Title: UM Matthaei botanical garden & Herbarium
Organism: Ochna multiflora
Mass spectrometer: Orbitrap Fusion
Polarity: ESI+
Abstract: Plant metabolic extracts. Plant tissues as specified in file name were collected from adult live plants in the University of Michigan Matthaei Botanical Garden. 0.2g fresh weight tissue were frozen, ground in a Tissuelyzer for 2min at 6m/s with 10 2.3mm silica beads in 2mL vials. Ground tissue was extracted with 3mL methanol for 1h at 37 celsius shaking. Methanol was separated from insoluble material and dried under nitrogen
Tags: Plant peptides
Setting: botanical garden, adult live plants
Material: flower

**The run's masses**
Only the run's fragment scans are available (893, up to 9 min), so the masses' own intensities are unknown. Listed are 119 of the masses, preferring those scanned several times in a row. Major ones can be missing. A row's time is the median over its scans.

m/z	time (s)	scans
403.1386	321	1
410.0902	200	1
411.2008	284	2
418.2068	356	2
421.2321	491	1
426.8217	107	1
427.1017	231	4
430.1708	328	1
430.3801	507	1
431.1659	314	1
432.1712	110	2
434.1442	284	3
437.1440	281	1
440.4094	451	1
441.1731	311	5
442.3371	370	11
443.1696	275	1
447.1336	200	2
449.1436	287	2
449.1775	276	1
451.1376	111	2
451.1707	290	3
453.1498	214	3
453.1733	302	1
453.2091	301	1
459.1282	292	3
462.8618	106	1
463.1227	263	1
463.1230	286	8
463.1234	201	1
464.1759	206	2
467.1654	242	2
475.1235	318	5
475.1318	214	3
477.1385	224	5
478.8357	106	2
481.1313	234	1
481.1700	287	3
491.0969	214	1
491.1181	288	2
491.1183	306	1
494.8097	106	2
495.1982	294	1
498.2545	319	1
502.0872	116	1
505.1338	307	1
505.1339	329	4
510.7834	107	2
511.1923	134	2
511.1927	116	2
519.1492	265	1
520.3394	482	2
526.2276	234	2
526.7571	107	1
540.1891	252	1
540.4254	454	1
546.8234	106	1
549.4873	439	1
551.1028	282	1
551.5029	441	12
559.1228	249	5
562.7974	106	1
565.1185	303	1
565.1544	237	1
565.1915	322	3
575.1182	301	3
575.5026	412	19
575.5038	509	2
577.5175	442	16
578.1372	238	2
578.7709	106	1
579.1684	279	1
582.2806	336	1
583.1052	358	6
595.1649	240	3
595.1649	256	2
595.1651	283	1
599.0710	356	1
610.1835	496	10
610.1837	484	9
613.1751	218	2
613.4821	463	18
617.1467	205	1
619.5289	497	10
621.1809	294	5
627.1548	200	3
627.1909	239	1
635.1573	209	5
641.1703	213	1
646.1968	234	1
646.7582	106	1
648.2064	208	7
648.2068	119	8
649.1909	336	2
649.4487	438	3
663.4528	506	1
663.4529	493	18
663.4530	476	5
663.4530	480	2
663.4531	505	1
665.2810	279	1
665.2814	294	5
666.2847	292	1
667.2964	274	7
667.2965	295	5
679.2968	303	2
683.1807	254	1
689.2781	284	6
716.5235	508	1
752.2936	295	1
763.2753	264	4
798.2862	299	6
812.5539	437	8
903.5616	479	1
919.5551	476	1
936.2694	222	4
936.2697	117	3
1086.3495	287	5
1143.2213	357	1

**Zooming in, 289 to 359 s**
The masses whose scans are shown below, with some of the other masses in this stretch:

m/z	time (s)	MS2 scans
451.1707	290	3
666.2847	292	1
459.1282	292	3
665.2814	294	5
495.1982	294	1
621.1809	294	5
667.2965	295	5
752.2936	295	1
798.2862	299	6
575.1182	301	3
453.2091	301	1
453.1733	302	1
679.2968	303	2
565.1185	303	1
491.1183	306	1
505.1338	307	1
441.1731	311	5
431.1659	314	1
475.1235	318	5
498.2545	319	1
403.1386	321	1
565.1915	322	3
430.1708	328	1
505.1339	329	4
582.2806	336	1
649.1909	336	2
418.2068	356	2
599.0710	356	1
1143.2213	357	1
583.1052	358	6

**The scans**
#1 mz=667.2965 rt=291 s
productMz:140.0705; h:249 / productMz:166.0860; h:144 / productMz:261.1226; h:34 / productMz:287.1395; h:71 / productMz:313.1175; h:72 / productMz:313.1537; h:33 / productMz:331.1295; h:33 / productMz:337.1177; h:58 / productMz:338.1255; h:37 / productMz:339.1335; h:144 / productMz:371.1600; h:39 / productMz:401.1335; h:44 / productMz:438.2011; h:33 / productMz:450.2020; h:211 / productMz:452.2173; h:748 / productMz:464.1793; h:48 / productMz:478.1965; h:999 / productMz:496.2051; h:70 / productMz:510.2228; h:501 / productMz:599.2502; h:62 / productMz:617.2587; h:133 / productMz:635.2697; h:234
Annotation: [M+H]+ of C34H42N4O10; a weak lead is COC(=O)C1C(=O)C2=C(C)C(CC3NC(=O)C(C)=C3CCO)=NC2C1c1[nH]c(CC2NC(=O)C(C(O)CO)=C2C)c(C)c1CCC(=O)O or something close to it. Class: Tetrapyrroles and derivatives.
Peaks:
- 140.0705: C7H10NO2+
- 166.0860: C9H12NO2+
- 287.1395: C16H19N2O3+
- 313.1175: C17H17N2O4+
- 337.1177: C19H17N2O4+
- 339.1335: C19H19N2O4+
- 401.1335: C20H21N2O7+
- 450.2020: C25H28N3O5+
- 452.2173: C25H30N3O5+
- 478.1965: C26H28N3O6+
- 510.2228: C27H32N3O7+
- 599.2502: C33H35N4O7+
- 617.2587: C33H37N4O8+
- 635.2697: C33H39N4O9+
Candidates for C34H42N4O10 [M+H]+, with the chance of each:
- COC(=O)C1C(=O)C2=C(C)C(CC3NC(=O)C(C)=C3CCO)=NC2C1c1[nH]c(CC2NC(=O)C(C(O)CO)=C2C)c(C)c1CCC(=O)O: 27%
- none of these: 73%

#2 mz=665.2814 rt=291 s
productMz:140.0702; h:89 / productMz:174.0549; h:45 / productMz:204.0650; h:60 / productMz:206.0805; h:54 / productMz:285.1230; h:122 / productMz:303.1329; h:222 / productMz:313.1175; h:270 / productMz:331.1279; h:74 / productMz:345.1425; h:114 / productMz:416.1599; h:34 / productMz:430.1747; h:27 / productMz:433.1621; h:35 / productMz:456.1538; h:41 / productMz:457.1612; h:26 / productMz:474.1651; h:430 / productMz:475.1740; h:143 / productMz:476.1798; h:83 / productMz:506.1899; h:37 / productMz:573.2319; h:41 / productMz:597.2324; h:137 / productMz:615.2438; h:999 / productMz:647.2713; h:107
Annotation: Best ion formula, uncertain: C34H41N4O10+.
Peaks:
- 140.0702: C7H10NO2+
- 174.0549: C10H8NO2+
- 204.0650: C11H10NO3+
- 206.0805: C11H12NO3+
- 285.1230: C16H17N2O3+
- 303.1329: C16H19N2O4+
- 313.1175: C17H17N2O4+
- 331.1279: C17H19N2O5+
- 474.1651: C26H24N3O6+
- 615.2438: C33H35N4O8+
- 647.2713: C34H39N4O9+

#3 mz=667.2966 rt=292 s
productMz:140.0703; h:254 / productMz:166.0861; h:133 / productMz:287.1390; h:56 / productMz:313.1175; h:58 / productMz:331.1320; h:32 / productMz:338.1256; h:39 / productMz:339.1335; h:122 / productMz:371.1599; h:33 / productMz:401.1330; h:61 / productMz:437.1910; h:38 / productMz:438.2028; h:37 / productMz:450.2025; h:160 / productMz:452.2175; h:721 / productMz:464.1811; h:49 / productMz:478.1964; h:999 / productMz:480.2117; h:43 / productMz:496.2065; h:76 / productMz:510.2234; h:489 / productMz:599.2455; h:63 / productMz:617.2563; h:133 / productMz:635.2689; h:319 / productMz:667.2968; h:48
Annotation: [M+H]+ of C34H42N4O10; a weak lead is COC(=O)C1C(=O)C2=C(C)C(CC3NC(=O)C(C)=C3CCO)=NC2C1c1[nH]c(CC2NC(=O)C(C(O)CO)=C2C)c(C)c1CCC(=O)O or something close to it. Class: Tetrapyrroles and derivatives.
Peaks:
- 140.0703: C7H10NO2+
- 166.0861: C9H12NO2+
- 287.1390: C16H19N2O3+
- 313.1175: C17H17N2O4+
- 339.1335: C19H19N2O4+
- 401.1330: C20H21N2O7+
- 450.2025: C25H28N3O5+
- 452.2175: C25H30N3O5+
- 464.1811: C25H26N3O6+
- 478.1964: C26H28N3O6+
- 480.2117: C26H30N3O6+
- 496.2065: C26H30N3O7+
- 510.2234: C27H32N3O7+
- 635.2689: C33H39N4O9+
- 667.2968: precursor
Candidates for C34H42N4O10 [M+H]+, with the chance of each:
- COC(=O)C1C(=O)C2=C(C)C(CC3NC(=O)C(C)=C3CCO)=NC2C1c1[nH]c(CC2NC(=O)C(C(O)CO)=C2C)c(C)c1CCC(=O)O: 27%
- none of these: 73%

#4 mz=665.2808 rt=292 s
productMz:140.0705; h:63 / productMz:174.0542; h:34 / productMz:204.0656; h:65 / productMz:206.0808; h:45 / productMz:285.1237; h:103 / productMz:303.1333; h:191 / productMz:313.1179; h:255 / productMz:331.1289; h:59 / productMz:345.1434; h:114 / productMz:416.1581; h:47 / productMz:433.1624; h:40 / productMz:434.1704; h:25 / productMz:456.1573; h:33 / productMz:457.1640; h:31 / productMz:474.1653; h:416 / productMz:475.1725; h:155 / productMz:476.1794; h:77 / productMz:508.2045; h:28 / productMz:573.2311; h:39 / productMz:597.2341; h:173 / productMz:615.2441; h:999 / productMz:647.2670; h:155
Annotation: Best ion formula, uncertain: C34H41N4O10+.
Peaks:
- 140.0705: C7H10NO2+
- 204.0656: C11H10NO3+
- 206.0808: C11H12NO3+
- 285.1237: C16H17N2O3+
- 303.1333: C16H19N2O4+
- 313.1179: C17H17N2O4+
- 331.1289: C17H19N2O5+
- 345.1434: C18H21N2O5+
- 433.1624: C21H25N2O8+
- 474.1653: C26H24N3O6+
- 475.1725: C23H27N2O9+
- 597.2341: C33H33N4O7+
- 615.2441: C33H35N4O8+

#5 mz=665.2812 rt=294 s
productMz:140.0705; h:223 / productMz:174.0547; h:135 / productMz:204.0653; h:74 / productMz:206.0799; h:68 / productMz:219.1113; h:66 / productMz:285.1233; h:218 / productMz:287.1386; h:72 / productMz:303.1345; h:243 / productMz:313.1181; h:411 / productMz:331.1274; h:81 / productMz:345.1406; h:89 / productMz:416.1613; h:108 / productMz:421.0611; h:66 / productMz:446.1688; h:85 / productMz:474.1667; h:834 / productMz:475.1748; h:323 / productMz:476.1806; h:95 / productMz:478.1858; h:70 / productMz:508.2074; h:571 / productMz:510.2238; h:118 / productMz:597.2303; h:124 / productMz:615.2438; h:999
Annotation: Best ion formula, uncertain: C34H41N4O10+.
Peaks:
- 140.0705: C7H10NO2+
- 174.0547: C10H8NO2+
- 204.0653: C11H10NO3+
- 285.1233: C16H17N2O3+
- 287.1386: C16H19N2O3+
- 303.1345: C16H19N2O4+
- 313.1181: C17H17N2O4+
- 331.1274: C17H19N2O5+
- 416.1613: C24H22N3O4+
- 421.0611: C16H13N4O10+
- 474.1667: C26H24N3O6+
- 475.1748: C28H27O7+
- 478.1858: C27H28NO7+
- 508.2074: C27H30N3O7+
- 510.2238: C27H32N3O7+
- 597.2303: C30H35N3O10+•
- 615.2438: C33H35N4O8+

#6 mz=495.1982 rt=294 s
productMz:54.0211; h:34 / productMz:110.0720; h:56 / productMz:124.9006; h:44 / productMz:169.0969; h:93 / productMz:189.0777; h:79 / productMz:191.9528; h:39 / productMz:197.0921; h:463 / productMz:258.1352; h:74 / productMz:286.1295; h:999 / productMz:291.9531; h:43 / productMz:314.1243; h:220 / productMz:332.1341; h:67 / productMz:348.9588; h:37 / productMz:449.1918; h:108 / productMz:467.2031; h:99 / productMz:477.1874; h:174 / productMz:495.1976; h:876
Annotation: Best ion formula, uncertain: C24H27N6O6+.
Peaks:
- 110.0720: C5H8N3+
- 169.0969: C8H13N2O2+
- 189.0777: C9H9N4O+
- 197.0921: C9H13N2O3+
- 314.1243: C15H16N5O3+
- 332.1341: C15H18N5O4+
- 449.1918: C23H25N6O4+
- 467.2031: C23H27N6O5+
- 477.1874: C24H25N6O5+
- 495.1976: precursor

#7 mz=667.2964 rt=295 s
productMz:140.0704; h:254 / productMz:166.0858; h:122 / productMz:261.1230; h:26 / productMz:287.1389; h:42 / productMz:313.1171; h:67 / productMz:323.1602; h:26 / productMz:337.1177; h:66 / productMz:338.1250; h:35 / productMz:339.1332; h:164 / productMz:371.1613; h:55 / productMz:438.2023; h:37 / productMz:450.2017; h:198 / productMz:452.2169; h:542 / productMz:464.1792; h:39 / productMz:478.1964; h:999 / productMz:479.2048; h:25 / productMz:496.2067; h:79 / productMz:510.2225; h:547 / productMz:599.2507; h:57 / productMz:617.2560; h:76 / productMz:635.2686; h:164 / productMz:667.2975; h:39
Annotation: [M+H]+ of C34H42N4O10; a weak lead is COC(=O)C1C(=O)C2=C(C)C(CC3NC(=O)C(C)=C3CCO)=NC2C1c1[nH]c(CC2NC(=O)C(C(O)CO)=C2C)c(C)c1CCC(=O)O or something close to it. Class: Tetrapyrroles and derivatives.
Peaks:
- 140.0704: C7H10NO2+
- 166.0858: C9H12NO2+
- 287.1389: C16H19N2O3+
- 313.1171: C17H17N2O4+
- 337.1177: C19H17N2O4+
- 339.1332: C19H19N2O4+
- 371.1613: C20H23N2O5+
- 450.2017: C25H28N3O5+
- 452.2169: C25H30N3O5+
- 478.1964: C26H28N3O6+
- 496.2067: C26H30N3O7+
- 510.2225: C27H32N3O7+
- 599.2507: C33H35N4O7+
- 635.2686: C33H39N4O9+
- 667.2975: precursor
Candidates for C34H42N4O10 [M+H]+, with the chance of each:
- COC(=O)C1C(=O)C2=C(C)C(CC3NC(=O)C(C)=C3CCO)=NC2C1c1[nH]c(CC2NC(=O)C(C(O)CO)=C2C)c(C)c1CCC(=O)O: 27%
- none of these: 73%

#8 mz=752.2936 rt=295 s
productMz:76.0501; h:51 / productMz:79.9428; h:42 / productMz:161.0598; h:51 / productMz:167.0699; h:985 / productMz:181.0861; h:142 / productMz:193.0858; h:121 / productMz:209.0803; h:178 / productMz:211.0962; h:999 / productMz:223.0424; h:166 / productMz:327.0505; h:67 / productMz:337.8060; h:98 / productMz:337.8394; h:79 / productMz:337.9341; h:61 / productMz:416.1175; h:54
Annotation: Best ion formula, uncertain: C36H50NO14S+.
Peaks:
- 161.0598: C10H9O2+
- 167.0699: C9H11O3+
- 181.0861: C10H13O3+
- 193.0858: C11H13O3+
- 209.0803: C11H13O4+
- 211.0962: C11H15O4+
- 223.0424: C11H11O3S+
- 327.0505: C17H11O7+

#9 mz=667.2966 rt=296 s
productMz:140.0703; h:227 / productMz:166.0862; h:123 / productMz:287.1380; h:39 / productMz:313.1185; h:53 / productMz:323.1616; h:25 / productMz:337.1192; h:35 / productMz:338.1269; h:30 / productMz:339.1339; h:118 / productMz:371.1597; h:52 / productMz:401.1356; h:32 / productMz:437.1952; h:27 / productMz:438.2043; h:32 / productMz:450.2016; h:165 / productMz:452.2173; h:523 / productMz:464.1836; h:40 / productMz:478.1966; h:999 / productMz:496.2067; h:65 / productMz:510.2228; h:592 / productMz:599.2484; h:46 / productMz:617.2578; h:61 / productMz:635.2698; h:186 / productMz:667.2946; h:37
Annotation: [M+H]+ of C34H42N4O10; a weak lead is COC(=O)C1C(=O)C2=C(C)C(CC3NC(=O)C(C)=C3CCO)=NC2C1c1[nH]c(CC2NC(=O)C(C(O)CO)=C2C)c(C)c1CCC(=O)O or something close to it. Class: Tetrapyrroles and derivatives.
Peaks:
- 140.0703: C7H10NO2+
- 166.0862: C9H12NO2+
- 313.1185: C17H17N2O4+
- 339.1339: C19H19N2O4+
- 371.1597: C20H23N2O5+
- 450.2016: C25H28N3O5+
- 452.2173: C25H30N3O5+
- 478.1966: C26H28N3O6+
- 496.2067: C26H30N3O7+
- 510.2228: C27H32N3O7+
- 635.2698: C33H39N4O9+
- 667.2946: precursor
Candidates for C34H42N4O10 [M+H]+, with the chance of each:
- COC(=O)C1C(=O)C2=C(C)C(CC3NC(=O)C(C)=C3CCO)=NC2C1c1[nH]c(CC2NC(=O)C(C(O)CO)=C2C)c(C)c1CCC(=O)O: 27%
- none of these: 73%

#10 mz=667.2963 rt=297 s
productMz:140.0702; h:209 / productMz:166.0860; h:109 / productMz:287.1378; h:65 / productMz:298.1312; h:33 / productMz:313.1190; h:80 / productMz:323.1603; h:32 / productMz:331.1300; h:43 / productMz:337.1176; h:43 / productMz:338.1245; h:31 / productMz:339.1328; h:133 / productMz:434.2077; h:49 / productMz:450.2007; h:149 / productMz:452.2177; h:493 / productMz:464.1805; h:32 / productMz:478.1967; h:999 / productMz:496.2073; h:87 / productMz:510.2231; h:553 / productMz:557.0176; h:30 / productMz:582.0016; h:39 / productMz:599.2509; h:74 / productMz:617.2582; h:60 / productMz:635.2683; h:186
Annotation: [M+H]+ of C34H42N4O10; a weak lead is COC(=O)C1C(=O)C2=C(C)C(CC3NC(=O)C(C)=C3CCO)=NC2C1c1[nH]c(CC2NC(=O)C(C(O)CO)=C2C)c(C)c1CCC(=O)O or something close to it. Class: Tetrapyrroles and derivatives.
Peaks:
- 140.0702: C7H10NO2+
- 166.0860: C9H12NO2+
- 287.1378: C16H19N2O3+
- 313.1190: C17H17N2O4+
- 331.1300: C17H19N2O5+
- 337.1176: C19H17N2O4+
- 339.1328: C19H19N2O4+
- 434.2077: C25H28N3O4+
- 452.2177: C25H30N3O5+
- 478.1967: C26H28N3O6+
- 496.2073: C26H30N3O7+
- 510.2231: C27H32N3O7+
- 599.2509: C33H35N4O7+
- 617.2582: C33H37N4O8+
Candidates for C34H42N4O10 [M+H]+, with the chance of each:
- COC(=O)C1C(=O)C2=C(C)C(CC3NC(=O)C(C)=C3CCO)=NC2C1c1[nH]c(CC2NC(=O)C(C(O)CO)=C2C)c(C)c1CCC(=O)O: 27%
- none of these: 73%

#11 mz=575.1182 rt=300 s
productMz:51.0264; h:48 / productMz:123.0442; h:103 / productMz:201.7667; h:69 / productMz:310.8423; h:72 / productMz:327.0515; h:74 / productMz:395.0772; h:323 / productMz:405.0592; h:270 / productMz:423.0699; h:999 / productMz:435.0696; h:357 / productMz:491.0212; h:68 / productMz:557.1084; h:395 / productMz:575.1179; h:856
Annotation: Tentatively O=C1Oc2cc(O)c3c(c2C12c1c(O)cc(O)cc1OC2c1ccc(O)c(O)c1)OC(c1ccc(O)c(O)c1)C(O)C3 (C30H22O12, [M+H]+).
Peaks:
- 123.0442: C7H7O2+
- 327.0515: C17H11O7+
- 395.0772: C21H15O8+
- 405.0592: C22H13O8+
- 423.0699: C22H15O9+
- 435.0696: C23H15O9+
- 557.1084: C30H21O11+
- 575.1179: precursor
Candidates for C30H22O12 [M+H]+, with the chance of each:
- O=C1Oc2cc(O)c3c(c2C12c1c(O)cc(O)cc1OC2c1ccc(O)c(O)c1)OC(c1ccc(O)c(O)c1)C(O)C3: 52%
- O=C1Oc2c3c(cc(O)c2C12c1c(O)cc(O)cc1OC2c1ccc(O)c(O)c1)OC(c1ccc(O)c(O)c1)C(O)C3: 3%
- none of these: 45%

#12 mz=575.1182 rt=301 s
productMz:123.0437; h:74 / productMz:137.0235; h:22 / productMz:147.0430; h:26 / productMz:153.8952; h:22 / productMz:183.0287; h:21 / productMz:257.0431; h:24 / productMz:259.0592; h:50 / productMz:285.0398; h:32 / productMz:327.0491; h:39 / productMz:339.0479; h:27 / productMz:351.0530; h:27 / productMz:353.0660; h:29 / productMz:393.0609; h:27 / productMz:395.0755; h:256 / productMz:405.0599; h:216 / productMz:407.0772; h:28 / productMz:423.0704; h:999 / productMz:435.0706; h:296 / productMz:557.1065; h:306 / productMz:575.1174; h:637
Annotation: Tentatively O=C1Oc2cc(O)c3c(c2C12c1c(O)cc(O)cc1OC2c1ccc(O)c(O)c1)OC(c1ccc(O)c(O)c1)C(O)C3 (C30H22O12, [M+H]+).
Peaks:
- 123.0437: C7H7O2+
- 259.0592: C14H11O5+
- 395.0755: C21H15O8+
- 405.0599: C22H13O8+
- 423.0704: C22H15O9+
- 435.0706: C23H15O9+
- 557.1065: C30H21O11+
- 575.1174: precursor
Candidates for C30H22O12 [M+H]+, with the chance of each:
- O=C1Oc2cc(O)c3c(c2C12c1c(O)cc(O)cc1OC2c1ccc(O)c(O)c1)OC(c1ccc(O)c(O)c1)C(O)C3: 52%
- O=C1Oc2c3c(cc(O)c2C12c1c(O)cc(O)cc1OC2c1ccc(O)c(O)c1)OC(c1ccc(O)c(O)c1)C(O)C3: 3%
- none of these: 45%

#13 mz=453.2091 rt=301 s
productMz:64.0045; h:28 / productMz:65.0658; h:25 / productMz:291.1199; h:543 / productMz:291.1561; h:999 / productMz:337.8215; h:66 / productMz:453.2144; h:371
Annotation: Best ion formula, uncertain: C21H34NaO9+.
Peaks:
- 291.1199: C14H20NaO5+
- 291.1561: C15H24NaO4+
- 453.2144: precursor

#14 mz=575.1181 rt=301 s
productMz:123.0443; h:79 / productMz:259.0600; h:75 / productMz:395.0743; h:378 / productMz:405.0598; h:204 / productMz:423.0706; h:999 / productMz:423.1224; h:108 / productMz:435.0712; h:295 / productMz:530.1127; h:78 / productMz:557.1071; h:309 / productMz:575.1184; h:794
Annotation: Tentatively O=C1Oc2cc(O)c3c(c2C12c1c(O)cc(O)cc1OC2c1ccc(O)c(O)c1)OC(c1ccc(O)c(O)c1)C(O)C3 (C30H22O12, [M+H]+).
Peaks:
- 123.0443: C7H7O2+
- 259.0600: C14H11O5+
- 405.0598: C22H13O8+
- 423.0706: C22H15O9+
- 423.1224: C27H19O5+
- 435.0712: C23H15O9+
- 557.1071: C30H21O11+
- 575.1184: precursor
Candidates for C30H22O12 [M+H]+, with the chance of each:
- O=C1Oc2cc(O)c3c(c2C12c1c(O)cc(O)cc1OC2c1ccc(O)c(O)c1)OC(c1ccc(O)c(O)c1)C(O)C3: 52%
- O=C1Oc2c3c(cc(O)c2C12c1c(O)cc(O)cc1OC2c1ccc(O)c(O)c1)OC(c1ccc(O)c(O)c1)C(O)C3: 3%
- none of these: 45%

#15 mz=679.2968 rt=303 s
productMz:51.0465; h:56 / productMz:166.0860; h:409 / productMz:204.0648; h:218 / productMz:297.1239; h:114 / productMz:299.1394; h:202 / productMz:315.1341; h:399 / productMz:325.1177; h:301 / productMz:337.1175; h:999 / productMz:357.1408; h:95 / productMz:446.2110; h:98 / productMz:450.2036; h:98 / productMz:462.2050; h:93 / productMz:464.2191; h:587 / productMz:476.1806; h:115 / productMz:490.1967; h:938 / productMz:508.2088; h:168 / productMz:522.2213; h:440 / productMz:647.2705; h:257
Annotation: Tentatively Hv-NCC-1, COC(=O)C1C(=O)c2c([nH]c(Cc3[nH]c(C=O)c(C)c3CCO)c2C)C1c1[nH]c(CC2NC(=O)C(C(O)CO)=C2C)c(C)c1CCC(=O)O (C35H42N4O10, [M+H]+). Class: Tetrapyrroles and derivatives.
Peaks:
- 166.0860: C9H12NO2+
- 204.0648: C11H10NO3+
- 297.1239: C17H17N2O3+
- 299.1394: C17H19N2O3+
- 315.1341: C17H19N2O4+
- 325.1177: C18H17N2O4+
- 337.1175: C19H17N2O4+
- 450.2036: C25H28N3O5+
- 464.2191: C26H30N3O5+
- 476.1806: C26H26N3O6+
- 490.1967: C27H28N3O6+
- 508.2088: C27H30N3O7+
- 647.2705: C34H39N4O9+
Candidates for C35H42N4O10 [M+H]+, with the chance of each:
- Hv-NCC-1, COC(=O)C1C(=O)c2c([nH]c(Cc3[nH]c(C=O)c(C)c3CCO)c2C)C1c1[nH]c(CC2NC(=O)C(C(O)CO)=C2C)c(C)c1CCC(=O)O: 65%
- none of these: 35%

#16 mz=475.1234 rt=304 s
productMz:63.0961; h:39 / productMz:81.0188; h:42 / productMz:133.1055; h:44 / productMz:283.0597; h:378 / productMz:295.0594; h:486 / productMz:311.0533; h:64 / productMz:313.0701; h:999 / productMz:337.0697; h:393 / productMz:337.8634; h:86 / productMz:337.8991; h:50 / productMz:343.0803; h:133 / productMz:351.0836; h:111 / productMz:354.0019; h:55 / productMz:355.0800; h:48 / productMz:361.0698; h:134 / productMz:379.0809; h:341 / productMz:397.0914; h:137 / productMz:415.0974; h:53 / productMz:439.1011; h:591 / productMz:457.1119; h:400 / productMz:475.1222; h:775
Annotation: [M+H]+ of C23H22O11; a weak lead is CC(=O)OCC1OC(c2c(O)cc(O)c3c(=O)cc(-c4ccc(O)cc4)oc23)C(O)C(O)C1O or something close to it.
Peaks:
- 283.0597: C16H11O5+
- 295.0594: C17H11O5+
- 313.0701: C17H13O6+
- 337.0697: C19H13O6+
- 343.0803: C18H15O7+
- 355.0800: C19H15O7+
- 361.0698: C21H13O6+
- 379.0809: C21H15O7+
- 397.0914: C21H17O8+
- 439.1011: C23H19O9+
- 457.1119: C23H21O10+
- 475.1222: precursor
Candidates for C23H22O11 [M+H]+, with the chance of each:
- CC(=O)OCC1OC(c2c(O)cc(O)c3c(=O)cc(-c4ccc(O)cc4)oc23)C(O)C(O)C1O: 14%
- none of these: 86%

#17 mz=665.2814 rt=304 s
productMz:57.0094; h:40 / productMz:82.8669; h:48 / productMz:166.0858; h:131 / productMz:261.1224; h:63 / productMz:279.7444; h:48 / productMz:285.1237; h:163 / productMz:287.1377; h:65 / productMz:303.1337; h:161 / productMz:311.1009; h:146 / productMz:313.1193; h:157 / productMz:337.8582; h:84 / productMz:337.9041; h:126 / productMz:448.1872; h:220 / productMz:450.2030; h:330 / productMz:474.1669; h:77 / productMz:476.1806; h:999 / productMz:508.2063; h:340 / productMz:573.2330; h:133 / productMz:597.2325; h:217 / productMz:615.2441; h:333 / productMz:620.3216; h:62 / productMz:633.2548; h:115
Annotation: Best ion formula, uncertain: C34H41N4O10+. This scan alone may not settle the call.
Peaks:
- 166.0858: C9H12NO2+
- 261.1224: C14H17N2O3+
- 285.1237: C16H17N2O3+
- 303.1337: C16H19N2O4+
- 311.1009: C14H17NO7+•
- 313.1193: C17H17N2O4+
- 448.1872: C25H26N3O5+
- 450.2030: C25H28N3O5+
- 474.1669: C26H24N3O6+
- 476.1806: C26H26N3O6+
- 508.2063: C27H30N3O7+
- 573.2330: C31H33N4O7+
- 615.2441: C33H35N4O8+
- 633.2548: C33H37N4O9+

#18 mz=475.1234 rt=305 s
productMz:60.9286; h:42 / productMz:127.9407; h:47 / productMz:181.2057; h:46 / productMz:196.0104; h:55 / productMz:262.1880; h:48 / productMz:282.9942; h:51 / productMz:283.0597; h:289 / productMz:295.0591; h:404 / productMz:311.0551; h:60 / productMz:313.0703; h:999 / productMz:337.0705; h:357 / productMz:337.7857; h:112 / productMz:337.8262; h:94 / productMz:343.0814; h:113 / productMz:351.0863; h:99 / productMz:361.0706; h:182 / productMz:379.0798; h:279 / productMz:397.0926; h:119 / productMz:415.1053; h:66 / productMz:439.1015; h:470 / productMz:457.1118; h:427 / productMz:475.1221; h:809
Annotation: [M+H]+ of C23H22O11; a weak lead is CC(=O)OCC1OC(c2c(O)cc(O)c3c(=O)cc(-c4ccc(O)cc4)oc23)C(O)C(O)C1O or something close to it.
Peaks:
- 283.0597: C16H11O5+
- 295.0591: C17H11O5+
- 311.0551: C17H11O6+
- 313.0703: C17H13O6+
- 337.0705: C19H13O6+
- 343.0814: C18H15O7+
- 351.0863: C20H15O6+
- 361.0706: C21H13O6+
- 379.0798: C21H15O7+
- 397.0926: C21H17O8+
- 439.1015: C23H19O9+
- 457.1118: C23H21O10+
- 475.1221: precursor
Candidates for C23H22O11 [M+H]+, with the chance of each:
- CC(=O)OCC1OC(c2c(O)cc(O)c3c(=O)cc(-c4ccc(O)cc4)oc23)C(O)C(O)C1O: 14%
- none of these: 86%

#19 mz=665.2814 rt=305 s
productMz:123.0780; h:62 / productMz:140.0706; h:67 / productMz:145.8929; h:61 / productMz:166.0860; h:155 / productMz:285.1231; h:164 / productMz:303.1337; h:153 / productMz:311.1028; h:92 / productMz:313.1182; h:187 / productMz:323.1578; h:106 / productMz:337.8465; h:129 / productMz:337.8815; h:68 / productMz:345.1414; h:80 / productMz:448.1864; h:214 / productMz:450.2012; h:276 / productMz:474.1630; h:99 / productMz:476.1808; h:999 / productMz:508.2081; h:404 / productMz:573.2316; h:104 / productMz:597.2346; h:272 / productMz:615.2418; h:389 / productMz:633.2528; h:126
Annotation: Best ion formula, uncertain: C31H46NaO14+. This ion alone may not settle the call.

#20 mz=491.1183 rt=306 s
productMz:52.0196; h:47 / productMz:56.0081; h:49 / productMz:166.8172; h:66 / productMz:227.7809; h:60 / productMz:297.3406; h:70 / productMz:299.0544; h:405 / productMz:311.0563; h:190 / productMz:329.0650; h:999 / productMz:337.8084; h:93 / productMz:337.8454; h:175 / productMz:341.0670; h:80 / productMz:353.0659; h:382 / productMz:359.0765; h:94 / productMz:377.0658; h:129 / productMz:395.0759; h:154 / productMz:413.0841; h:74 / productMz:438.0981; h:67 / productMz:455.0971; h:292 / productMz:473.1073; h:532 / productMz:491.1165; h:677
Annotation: [M+H]+ of C23H22O12; a weak lead is CC(=O)OCC1OC(c2c(O)cc(O)c3c(=O)cc(-c4ccc(O)c(O)c4)oc23)C(O)C(O)C1O or something close to it.
Peaks:
- 299.0544: C16H11O6+
- 311.0563: C17H11O6+
- 329.0650: C17H13O7+
- 341.0670: C18H13O7+
- 353.0659: C19H13O7+
- 359.0765: C18H15O8+
- 377.0658: C21H13O7+
- 395.0759: C21H15O8+
- 455.0971: C23H19O10+
- 473.1073: C23H21O11+
- 491.1165: precursor

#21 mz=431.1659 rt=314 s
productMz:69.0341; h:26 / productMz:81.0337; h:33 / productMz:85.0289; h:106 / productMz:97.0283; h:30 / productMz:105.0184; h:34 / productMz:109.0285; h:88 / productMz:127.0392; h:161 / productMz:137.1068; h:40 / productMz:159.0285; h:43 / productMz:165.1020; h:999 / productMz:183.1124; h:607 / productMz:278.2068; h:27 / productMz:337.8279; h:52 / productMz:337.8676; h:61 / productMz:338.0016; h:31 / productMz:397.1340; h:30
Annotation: Best ion formula, uncertain: C18H27N2O10+.
Peaks:
- 85.0289: C4H5O2+
- 109.0285: C6H5O2+
- 127.0392: C6H7O3+
- 159.0285: C6H7O5+
- 165.1020: C9H13N2O+
- 183.1124: C9H15N2O2+

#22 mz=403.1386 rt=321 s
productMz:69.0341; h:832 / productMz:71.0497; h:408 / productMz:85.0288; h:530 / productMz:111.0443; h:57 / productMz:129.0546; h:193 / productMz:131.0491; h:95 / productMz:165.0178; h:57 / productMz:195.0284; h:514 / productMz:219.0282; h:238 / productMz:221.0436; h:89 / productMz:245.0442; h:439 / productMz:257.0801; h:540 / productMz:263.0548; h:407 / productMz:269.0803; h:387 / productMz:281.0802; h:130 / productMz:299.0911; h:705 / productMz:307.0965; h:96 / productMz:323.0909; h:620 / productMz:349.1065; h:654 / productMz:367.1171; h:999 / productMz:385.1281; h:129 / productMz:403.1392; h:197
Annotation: Likely formula C21H22O8 ([M+H]+, ion C21H23O8+).
Peaks:
- 69.0341: C4H5O+
- 71.0497: C4H7O+
- 85.0288: C4H5O2+
- 111.0443: C6H7O2+
- 129.0546: C6H9O3+
- 131.0491: C9H7O+
- 165.0178: C8H5O4+
- 195.0284: C9H7O5+
- 219.0282: C11H7O5+
- 221.0436: C11H9O5+
- 245.0442: C13H9O5+
- 257.0801: C15H13O4+
- 263.0548: C13H11O6+
- 269.0803: C16H13O4+
- 281.0802: C17H13O4+
- 299.0911: C17H15O5+
- 307.0965: C19H15O4+
- 323.0909: C19H15O5+
- 349.1065: C21H17O5+
- 367.1171: C21H19O6+
- 385.1281: C21H21O7+
- 403.1392: precursor

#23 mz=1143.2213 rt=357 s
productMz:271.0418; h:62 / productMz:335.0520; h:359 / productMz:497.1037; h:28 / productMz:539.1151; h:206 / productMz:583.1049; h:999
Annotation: Ion formula C52H48NaO28+; adduct and structure open. This ion alone may not settle the call. Much of the strong signal is not assigned to this ion.

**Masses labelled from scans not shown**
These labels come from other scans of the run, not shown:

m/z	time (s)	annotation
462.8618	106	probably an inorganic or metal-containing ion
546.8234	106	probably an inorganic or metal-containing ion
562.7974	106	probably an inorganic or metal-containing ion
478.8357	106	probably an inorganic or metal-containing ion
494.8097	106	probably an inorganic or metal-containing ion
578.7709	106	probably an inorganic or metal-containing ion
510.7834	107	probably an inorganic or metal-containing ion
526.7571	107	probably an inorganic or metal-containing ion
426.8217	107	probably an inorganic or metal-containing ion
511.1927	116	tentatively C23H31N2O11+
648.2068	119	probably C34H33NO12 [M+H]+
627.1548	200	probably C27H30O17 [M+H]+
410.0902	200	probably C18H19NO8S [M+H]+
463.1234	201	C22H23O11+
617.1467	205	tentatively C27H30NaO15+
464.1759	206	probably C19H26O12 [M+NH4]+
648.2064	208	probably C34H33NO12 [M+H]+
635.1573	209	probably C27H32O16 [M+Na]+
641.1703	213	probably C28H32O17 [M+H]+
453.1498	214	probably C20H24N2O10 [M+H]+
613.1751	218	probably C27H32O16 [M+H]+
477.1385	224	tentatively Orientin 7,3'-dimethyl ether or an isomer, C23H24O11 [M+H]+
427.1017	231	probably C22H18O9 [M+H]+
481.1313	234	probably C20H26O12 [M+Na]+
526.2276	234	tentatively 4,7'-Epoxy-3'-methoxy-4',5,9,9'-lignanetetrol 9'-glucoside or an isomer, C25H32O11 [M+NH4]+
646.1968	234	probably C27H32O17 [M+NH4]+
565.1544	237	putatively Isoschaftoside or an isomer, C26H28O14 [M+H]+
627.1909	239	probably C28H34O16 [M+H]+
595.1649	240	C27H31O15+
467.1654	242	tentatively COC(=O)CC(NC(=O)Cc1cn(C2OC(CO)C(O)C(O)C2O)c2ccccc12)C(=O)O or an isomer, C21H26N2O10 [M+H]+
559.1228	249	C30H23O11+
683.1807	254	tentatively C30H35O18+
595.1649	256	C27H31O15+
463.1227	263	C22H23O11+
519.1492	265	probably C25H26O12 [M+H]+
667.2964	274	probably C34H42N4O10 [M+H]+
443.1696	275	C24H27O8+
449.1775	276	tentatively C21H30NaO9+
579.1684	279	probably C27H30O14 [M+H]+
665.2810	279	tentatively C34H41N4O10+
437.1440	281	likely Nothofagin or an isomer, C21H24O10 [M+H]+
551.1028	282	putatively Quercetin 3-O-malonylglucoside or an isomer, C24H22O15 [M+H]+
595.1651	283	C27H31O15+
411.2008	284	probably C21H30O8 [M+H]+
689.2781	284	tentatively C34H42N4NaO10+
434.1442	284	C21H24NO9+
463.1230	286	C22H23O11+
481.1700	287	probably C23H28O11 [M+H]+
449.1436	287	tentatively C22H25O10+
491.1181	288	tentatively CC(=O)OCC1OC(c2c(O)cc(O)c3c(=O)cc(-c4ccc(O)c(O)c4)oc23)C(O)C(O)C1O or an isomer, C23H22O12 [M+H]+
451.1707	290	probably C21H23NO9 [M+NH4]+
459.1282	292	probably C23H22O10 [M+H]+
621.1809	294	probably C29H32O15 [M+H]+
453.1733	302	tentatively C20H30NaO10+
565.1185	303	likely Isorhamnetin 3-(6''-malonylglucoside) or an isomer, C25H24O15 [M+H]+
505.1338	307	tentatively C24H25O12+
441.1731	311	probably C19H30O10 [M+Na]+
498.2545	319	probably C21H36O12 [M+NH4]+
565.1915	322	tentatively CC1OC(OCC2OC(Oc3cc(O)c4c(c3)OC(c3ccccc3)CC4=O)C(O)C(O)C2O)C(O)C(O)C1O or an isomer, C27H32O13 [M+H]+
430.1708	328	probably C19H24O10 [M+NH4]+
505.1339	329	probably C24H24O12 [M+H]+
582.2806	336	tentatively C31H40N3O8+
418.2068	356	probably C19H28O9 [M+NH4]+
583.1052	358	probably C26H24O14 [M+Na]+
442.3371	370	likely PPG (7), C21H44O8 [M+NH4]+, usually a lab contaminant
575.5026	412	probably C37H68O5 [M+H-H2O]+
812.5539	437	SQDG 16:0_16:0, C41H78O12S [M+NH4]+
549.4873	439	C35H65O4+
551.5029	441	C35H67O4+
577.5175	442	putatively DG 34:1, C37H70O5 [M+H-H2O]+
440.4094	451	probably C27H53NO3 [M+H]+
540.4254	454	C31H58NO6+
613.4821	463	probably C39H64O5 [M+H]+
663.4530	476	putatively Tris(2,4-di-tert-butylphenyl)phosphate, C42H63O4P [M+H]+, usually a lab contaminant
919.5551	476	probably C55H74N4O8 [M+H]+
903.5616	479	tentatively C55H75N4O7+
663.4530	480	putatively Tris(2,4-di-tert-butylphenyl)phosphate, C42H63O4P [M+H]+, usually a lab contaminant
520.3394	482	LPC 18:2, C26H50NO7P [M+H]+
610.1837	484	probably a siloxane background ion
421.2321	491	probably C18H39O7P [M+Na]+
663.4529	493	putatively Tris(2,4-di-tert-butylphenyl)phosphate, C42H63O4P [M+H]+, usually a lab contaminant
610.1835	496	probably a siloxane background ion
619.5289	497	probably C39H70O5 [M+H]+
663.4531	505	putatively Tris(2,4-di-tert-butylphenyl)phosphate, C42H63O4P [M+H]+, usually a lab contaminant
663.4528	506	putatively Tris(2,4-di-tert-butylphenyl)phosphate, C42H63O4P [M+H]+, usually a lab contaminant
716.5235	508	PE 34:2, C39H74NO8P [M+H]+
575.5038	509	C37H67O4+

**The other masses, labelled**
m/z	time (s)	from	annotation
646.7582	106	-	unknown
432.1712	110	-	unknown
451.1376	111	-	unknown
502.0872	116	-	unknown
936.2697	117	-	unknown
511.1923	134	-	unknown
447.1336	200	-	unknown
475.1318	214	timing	probably [M+Na]+ of the molecule that gives 453.1498 (C20H24N2O10)
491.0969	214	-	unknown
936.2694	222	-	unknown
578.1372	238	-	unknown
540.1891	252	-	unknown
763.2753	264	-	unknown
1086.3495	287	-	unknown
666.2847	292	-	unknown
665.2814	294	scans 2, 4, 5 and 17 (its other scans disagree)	tentatively C34H41N4O10+
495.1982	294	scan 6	tentatively C24H27N6O6+
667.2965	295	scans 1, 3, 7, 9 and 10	tentatively COC(=O)C1C(=O)C2=C(C)C(CC3NC(=O)C(C)=C3CCO)=NC2C1c1[nH]c(CC2NC(=O)C(C(O)CO)=C2C)c(C)c1CCC(=O)O or an isomer, C34H42N4O10 [M+H]+
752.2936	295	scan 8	tentatively C36H50NO14S+
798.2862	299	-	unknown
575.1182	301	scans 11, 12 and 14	tentatively O=C1Oc2cc(O)c3c(c2C12c1c(O)cc(O)cc1OC2c1ccc(O)c(O)c1)OC(c1ccc(O)c(O)c1)C(O)C3, C30H22O12 [M+H]+
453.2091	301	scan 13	tentatively C21H34NaO9+
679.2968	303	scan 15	tentatively Hv-NCC-1, C35H42N4O10 [M+H]+
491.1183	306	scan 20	tentatively CC(=O)OCC1OC(c2c(O)cc(O)c3c(=O)cc(-c4ccc(O)c(O)c4)oc23)C(O)C(O)C1O or an isomer, C23H22O12 [M+H]+
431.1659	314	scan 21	tentatively C18H27N2O10+
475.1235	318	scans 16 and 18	tentatively CC(=O)OCC1OC(c2c(O)cc(O)c3c(=O)cc(-c4ccc(O)cc4)oc23)C(O)C(O)C1O or an isomer, C23H22O11 [M+H]+
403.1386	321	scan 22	probably C21H22O8 [M+H]+
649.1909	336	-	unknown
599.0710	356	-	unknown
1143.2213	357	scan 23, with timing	probably [2M+Na]+ of the molecule that gives 583.1052 (C26H24O14)
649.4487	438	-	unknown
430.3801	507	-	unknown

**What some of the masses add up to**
- At 214 s, 2 masses probably come from one molecule, C20H24N2O10: 453.1498 [M+H]+ and 475.1318 [M+Na]+.
- At 358 s, 2 masses probably come from one molecule, C26H24O14: 583.1052 [M+Na]+ and 1143.2213 [2M+Na]+.